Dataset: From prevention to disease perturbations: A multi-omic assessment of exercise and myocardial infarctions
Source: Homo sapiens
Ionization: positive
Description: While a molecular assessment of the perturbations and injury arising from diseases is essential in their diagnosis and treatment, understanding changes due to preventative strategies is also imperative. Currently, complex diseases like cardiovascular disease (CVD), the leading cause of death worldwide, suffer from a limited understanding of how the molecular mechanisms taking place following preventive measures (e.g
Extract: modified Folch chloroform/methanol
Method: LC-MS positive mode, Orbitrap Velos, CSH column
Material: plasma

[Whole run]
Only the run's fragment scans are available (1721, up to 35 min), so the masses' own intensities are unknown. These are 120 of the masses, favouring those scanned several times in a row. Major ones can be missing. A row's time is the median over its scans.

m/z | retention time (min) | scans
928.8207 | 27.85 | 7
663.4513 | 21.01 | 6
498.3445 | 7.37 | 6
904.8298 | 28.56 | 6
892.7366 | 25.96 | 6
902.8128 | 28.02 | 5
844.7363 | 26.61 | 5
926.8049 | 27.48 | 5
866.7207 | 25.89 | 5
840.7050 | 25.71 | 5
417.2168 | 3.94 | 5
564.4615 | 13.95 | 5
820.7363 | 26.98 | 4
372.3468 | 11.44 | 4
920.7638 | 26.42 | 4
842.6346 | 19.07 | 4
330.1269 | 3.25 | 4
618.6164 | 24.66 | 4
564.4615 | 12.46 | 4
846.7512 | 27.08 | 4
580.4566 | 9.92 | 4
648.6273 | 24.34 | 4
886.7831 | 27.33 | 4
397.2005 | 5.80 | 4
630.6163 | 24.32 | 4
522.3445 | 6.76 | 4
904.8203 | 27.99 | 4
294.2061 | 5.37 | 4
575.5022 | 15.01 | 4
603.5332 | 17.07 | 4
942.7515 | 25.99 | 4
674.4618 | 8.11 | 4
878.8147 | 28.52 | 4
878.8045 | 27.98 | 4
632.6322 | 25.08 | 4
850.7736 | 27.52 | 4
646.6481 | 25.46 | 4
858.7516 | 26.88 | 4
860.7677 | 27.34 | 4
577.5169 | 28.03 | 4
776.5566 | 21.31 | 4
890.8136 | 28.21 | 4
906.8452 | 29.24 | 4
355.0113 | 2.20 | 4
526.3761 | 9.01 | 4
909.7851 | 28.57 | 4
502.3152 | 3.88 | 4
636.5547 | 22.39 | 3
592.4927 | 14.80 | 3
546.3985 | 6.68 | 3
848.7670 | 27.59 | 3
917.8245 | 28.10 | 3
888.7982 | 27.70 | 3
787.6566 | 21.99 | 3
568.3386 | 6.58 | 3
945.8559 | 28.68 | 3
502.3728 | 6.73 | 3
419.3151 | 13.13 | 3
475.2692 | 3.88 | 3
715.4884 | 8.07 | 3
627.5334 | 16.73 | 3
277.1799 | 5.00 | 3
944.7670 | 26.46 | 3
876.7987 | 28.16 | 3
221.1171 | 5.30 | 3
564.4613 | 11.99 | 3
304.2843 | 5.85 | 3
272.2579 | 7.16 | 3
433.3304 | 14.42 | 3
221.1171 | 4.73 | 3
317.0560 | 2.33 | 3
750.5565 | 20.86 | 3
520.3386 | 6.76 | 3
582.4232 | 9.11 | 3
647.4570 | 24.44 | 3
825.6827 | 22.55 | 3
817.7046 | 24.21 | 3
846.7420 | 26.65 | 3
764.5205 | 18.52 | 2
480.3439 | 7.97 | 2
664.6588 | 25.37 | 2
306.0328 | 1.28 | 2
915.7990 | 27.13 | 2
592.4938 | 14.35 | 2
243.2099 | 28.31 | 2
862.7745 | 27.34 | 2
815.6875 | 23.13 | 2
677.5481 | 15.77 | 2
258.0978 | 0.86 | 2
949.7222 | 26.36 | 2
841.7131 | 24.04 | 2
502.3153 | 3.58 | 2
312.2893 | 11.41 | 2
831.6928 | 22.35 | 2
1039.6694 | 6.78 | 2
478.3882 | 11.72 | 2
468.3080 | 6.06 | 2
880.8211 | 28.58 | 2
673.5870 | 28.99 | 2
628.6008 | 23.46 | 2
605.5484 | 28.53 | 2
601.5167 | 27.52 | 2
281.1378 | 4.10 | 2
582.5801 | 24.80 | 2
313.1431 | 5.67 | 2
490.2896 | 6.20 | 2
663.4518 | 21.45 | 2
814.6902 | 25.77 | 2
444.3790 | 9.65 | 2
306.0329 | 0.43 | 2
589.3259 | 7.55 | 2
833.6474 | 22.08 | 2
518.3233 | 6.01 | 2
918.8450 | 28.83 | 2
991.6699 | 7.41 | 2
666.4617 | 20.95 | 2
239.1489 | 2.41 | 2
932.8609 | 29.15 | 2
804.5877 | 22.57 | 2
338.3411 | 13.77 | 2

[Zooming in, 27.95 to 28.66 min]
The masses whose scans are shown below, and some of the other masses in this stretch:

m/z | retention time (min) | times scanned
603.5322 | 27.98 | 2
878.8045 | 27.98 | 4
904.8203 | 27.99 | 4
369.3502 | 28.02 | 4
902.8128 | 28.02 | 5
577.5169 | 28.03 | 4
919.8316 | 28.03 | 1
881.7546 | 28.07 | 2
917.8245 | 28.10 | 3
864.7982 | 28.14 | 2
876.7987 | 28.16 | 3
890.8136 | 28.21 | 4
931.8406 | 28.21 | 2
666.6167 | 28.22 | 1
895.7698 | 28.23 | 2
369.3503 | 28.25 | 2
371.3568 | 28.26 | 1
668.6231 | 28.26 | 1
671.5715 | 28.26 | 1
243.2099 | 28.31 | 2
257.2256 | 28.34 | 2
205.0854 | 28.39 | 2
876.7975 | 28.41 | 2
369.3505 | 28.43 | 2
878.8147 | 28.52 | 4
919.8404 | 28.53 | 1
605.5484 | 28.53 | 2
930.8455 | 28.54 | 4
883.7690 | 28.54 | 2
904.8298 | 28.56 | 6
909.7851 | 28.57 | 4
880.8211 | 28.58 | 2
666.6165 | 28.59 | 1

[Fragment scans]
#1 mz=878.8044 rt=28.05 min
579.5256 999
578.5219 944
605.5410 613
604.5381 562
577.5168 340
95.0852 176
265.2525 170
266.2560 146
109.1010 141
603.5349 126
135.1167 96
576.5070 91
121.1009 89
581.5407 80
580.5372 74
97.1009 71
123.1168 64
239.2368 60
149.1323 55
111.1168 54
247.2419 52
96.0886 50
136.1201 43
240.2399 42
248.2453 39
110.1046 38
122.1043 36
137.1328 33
Ion formula C55H106NO6+; adduct and structure open. What was isolated is the M+2 isotope of that ion.

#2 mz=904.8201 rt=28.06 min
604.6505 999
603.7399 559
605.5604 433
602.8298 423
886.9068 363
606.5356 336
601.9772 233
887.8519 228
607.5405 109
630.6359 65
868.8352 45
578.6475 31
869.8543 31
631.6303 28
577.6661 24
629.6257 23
Ion formula probably C57H108NO6+. What was isolated is the M+2 isotope of that ion.

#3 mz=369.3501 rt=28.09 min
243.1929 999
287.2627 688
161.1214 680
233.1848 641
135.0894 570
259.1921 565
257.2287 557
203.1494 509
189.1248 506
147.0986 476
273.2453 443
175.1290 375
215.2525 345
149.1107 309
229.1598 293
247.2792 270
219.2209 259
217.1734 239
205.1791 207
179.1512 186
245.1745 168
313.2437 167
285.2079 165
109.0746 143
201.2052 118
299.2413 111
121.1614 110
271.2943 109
Ion formula C27H45+; adduct and structure open. This scan alone may not settle the call. Much of the strong signal is not assigned to this ion.

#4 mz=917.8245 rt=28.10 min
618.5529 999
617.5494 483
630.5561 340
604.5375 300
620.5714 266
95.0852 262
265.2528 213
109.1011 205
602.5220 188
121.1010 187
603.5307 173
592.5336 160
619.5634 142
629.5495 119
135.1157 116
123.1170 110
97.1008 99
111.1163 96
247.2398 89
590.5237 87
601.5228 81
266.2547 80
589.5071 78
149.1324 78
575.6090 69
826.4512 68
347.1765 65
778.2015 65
Ion formula probably C57H109N2O6+. This scan alone may not settle the call. Estimated probability 0.78.
Assigned peaks:
m/z 95.0852 C7H11+
m/z 97.1008 C7H13+
m/z 109.1011 C8H13+
m/z 111.1163 C8H15+
m/z 121.1010 C9H13+
m/z 123.1170 C9H15+
m/z 149.1324 C11H17+
m/z 265.2528 C18H33O+
m/z 603.5307 C34H71N2O6+
m/z 617.5494 C40H73O4+
m/z 629.5495 C41H73O4+

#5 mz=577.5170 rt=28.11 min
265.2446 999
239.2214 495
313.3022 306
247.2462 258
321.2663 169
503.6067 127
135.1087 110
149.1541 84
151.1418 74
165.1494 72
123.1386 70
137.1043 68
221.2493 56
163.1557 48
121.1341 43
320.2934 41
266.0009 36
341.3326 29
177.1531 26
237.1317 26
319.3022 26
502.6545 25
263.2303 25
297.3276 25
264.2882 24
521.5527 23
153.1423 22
Ion formula C37H69O4+; adduct and structure open. This scan alone may not settle the call. Much of the strong signal is not assigned to this ion.

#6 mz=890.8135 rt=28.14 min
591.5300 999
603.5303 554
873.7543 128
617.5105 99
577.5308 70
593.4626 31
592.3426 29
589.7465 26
Lipid: TG 53:2 (C56H104O6, [M+NH4]+).

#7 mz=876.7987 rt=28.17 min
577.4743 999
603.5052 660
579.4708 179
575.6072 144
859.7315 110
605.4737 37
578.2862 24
Ion formula C55H106NO6+; adduct and structure open. This scan alone may not settle the call.

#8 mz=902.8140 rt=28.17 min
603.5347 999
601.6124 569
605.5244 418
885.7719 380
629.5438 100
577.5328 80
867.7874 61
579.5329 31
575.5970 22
Ion formula probably C57H108NO6+. Estimated probability 0.84. Class: Glycerolipids.
Assigned peaks:
m/z 603.5347 C39H71O4+

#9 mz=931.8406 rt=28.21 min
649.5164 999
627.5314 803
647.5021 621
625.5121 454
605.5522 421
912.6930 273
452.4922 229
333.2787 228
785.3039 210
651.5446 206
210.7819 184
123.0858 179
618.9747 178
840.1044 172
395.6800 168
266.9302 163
Ion formula probably C58H111N2O6+. Another ion of the same compound would help confirm this. Estimated probability 0.74.
Assigned peaks:
m/z 333.2787 C22H37O2+
m/z 605.5522 C39H73O4+
m/z 625.5121 C36H69N2O6+
m/z 627.5314 C36H71N2O6+
m/z 649.5164 C38H69N2O6+
m/z 651.5446 C39H73NO6+•

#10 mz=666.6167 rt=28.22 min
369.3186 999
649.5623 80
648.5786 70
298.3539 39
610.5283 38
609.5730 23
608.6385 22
Ion formula C45H80NO2+; adduct and structure open. Another ion of the same compound would help confirm this.

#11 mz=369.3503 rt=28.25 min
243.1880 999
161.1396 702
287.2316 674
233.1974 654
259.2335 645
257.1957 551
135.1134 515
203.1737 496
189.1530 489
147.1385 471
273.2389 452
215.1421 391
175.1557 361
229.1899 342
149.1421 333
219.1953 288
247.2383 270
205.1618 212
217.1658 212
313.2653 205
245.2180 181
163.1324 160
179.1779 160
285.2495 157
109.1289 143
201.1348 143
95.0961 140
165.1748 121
Ion formula probably C27H45+. This scan alone may not settle the call. Much of the strong signal is not assigned to this ion.

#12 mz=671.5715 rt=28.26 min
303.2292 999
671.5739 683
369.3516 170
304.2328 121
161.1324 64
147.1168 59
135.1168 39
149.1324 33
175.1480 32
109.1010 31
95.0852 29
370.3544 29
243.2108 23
Tentatively the lipid CE 18:2 (C45H76O2, [M+Na]+). Estimated probability 0.57.
Assigned peaks:
m/z 147.1168 C11H15+
m/z 161.1324 C12H17+
m/z 303.2292 C18H32NaO2+
m/z 369.3516 C27H45+
m/z 671.5739 C45H76NaO2+ (precursor)

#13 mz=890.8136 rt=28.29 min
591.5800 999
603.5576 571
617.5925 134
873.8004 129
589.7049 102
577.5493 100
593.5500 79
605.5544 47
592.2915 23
Ion formula probably C56H108NO6+. This scan alone may not settle the call.

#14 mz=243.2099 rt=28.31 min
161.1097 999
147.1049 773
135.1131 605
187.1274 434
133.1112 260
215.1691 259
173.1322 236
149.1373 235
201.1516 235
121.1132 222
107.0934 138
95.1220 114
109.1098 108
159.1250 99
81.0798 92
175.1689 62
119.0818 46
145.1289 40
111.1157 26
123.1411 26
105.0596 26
Ion formula C18H27+; adduct and structure open. This scan alone may not settle the call. Much of the strong signal is not assigned to this ion.

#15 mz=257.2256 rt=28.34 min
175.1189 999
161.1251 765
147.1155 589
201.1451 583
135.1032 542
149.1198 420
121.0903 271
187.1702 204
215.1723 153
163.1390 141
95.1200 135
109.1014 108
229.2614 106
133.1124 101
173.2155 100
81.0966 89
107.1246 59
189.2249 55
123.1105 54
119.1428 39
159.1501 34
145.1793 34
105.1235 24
Ion formula C19H29+; adduct and structure open. This scan alone may not settle the call. Much of the strong signal is not assigned to this ion.

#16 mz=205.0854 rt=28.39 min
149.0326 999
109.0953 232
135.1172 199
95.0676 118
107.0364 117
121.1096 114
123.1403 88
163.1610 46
Ion formula C12H13O3+; adduct and structure open. This scan alone may not settle the call. Much of the strong signal is not assigned to this ion.

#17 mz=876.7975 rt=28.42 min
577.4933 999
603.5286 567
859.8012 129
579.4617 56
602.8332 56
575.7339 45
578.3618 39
Ion formula probably C55H106NO6+. Much of the strong signal is not assigned to this ion.

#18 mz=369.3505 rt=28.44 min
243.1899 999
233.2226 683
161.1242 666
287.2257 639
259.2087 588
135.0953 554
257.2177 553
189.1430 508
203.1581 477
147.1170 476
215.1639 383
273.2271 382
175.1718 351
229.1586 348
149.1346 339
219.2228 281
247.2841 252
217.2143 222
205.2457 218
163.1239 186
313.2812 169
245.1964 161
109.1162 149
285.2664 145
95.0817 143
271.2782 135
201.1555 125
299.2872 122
Ion formula probably C27H45+. This scan alone may not settle the call. Much of the strong signal is not assigned to this ion.

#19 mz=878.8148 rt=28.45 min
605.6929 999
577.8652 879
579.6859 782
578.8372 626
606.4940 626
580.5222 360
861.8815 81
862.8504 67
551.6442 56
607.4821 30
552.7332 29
Ion C55H108NO6+, likely [M+NH4]+ of C55H104O6; structure open. Much of the strong signal is not assigned to this ion.

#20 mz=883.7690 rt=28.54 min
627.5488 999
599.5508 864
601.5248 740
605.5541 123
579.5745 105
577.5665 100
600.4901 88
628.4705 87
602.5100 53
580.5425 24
Elutes with scan 19, and together they fit one molecule, C55H104O6, as [M+NH4]+ there and [M+Na]+ here. So this ion is probably C55H104NaO6+.

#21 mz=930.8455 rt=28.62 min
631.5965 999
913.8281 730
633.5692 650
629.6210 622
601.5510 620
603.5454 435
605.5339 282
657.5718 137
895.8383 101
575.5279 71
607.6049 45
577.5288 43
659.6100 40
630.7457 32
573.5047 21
Ion formula C59H112NO6+; adduct and structure open. This scan alone may not settle the call.

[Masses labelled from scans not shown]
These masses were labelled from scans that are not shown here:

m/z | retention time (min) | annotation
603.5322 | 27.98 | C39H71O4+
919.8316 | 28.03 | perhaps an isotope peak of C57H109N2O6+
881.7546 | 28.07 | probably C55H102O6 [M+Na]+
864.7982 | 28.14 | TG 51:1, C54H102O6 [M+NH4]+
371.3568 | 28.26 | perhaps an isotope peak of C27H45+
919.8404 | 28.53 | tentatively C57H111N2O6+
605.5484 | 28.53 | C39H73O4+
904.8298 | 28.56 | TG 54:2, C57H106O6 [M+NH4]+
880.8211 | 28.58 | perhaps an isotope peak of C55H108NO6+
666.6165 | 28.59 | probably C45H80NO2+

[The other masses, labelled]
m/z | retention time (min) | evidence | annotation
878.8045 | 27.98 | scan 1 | perhaps an isotope peak of C55H106NO6+
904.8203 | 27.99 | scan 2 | perhaps an isotope peak of C57H108NO6+
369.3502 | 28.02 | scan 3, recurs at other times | probably C27H45+ (the spectrum may be mixed) (perhaps background, or a peak's tail)
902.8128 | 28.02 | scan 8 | tentatively C57H108NO6+
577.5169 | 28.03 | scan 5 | probably C37H69O4+ (the spectrum may be mixed)
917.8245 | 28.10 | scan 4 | tentatively C57H109N2O6+
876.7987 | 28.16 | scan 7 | probably C55H106NO6+
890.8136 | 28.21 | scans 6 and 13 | TG 53:2, C56H104O6 [M+NH4]+
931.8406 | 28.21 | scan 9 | tentatively C58H111N2O6+
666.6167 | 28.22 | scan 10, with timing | probably [M+NH4]+ of the molecule that gives 671.5715 (tentatively CE 18:2)
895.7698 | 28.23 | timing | probably [M+Na]+ of the molecule that gives 890.8136 (TG 53:2)
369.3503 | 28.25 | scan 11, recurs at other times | tentatively C27H45+ (the spectrum may be mixed) (perhaps background, or a peak's tail)
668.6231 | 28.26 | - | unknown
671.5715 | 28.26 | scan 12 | tentatively CE 18:2, C45H76O2 [M+Na]+
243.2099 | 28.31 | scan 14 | probably C18H27+ (the spectrum may be mixed)
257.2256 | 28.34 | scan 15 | probably C19H29+ (the spectrum may be mixed)
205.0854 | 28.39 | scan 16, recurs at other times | probably C12H13O3+ (the spectrum may be mixed) (perhaps background, or a peak's tail)
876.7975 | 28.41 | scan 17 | tentatively C55H106NO6+ (the spectrum may be mixed)
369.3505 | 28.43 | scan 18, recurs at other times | tentatively C27H45+ (the spectrum may be mixed) (perhaps background, or a peak's tail)
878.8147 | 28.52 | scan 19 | probably C55H104O6 [M+NH4]+ (the spectrum may be mixed)
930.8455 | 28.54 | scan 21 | probably C59H112NO6+
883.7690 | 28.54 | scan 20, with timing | probably [M+Na]+ of the molecule that gives 878.8147 (C55H104O6)
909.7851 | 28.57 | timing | probably [M+Na]+ of the molecule that gives 904.8298 (TG 54:2)

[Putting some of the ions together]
- At 28.21 min, 2 masses probably come from one molecule, TG 53:2 (C56H104O6): 890.8136 [M+NH4]+ and 895.7698 [M+Na]+.
- At 28.26 min, 2 masses probably come from one molecule, tentatively CE 18:2 (C45H76O2): 671.5715 [M+Na]+ and 666.6167 [M+NH4]+.
- At 28.52 min, 2 masses probably come from one molecule, C55H104O6: 878.8147 [M+NH4]+ and 883.7690 [M+Na]+.
- At 28.56 min, 2 masses probably come from one molecule, TG 54:2 (C57H106O6): 904.8298 [M+NH4]+ and 909.7851 [M+Na]+.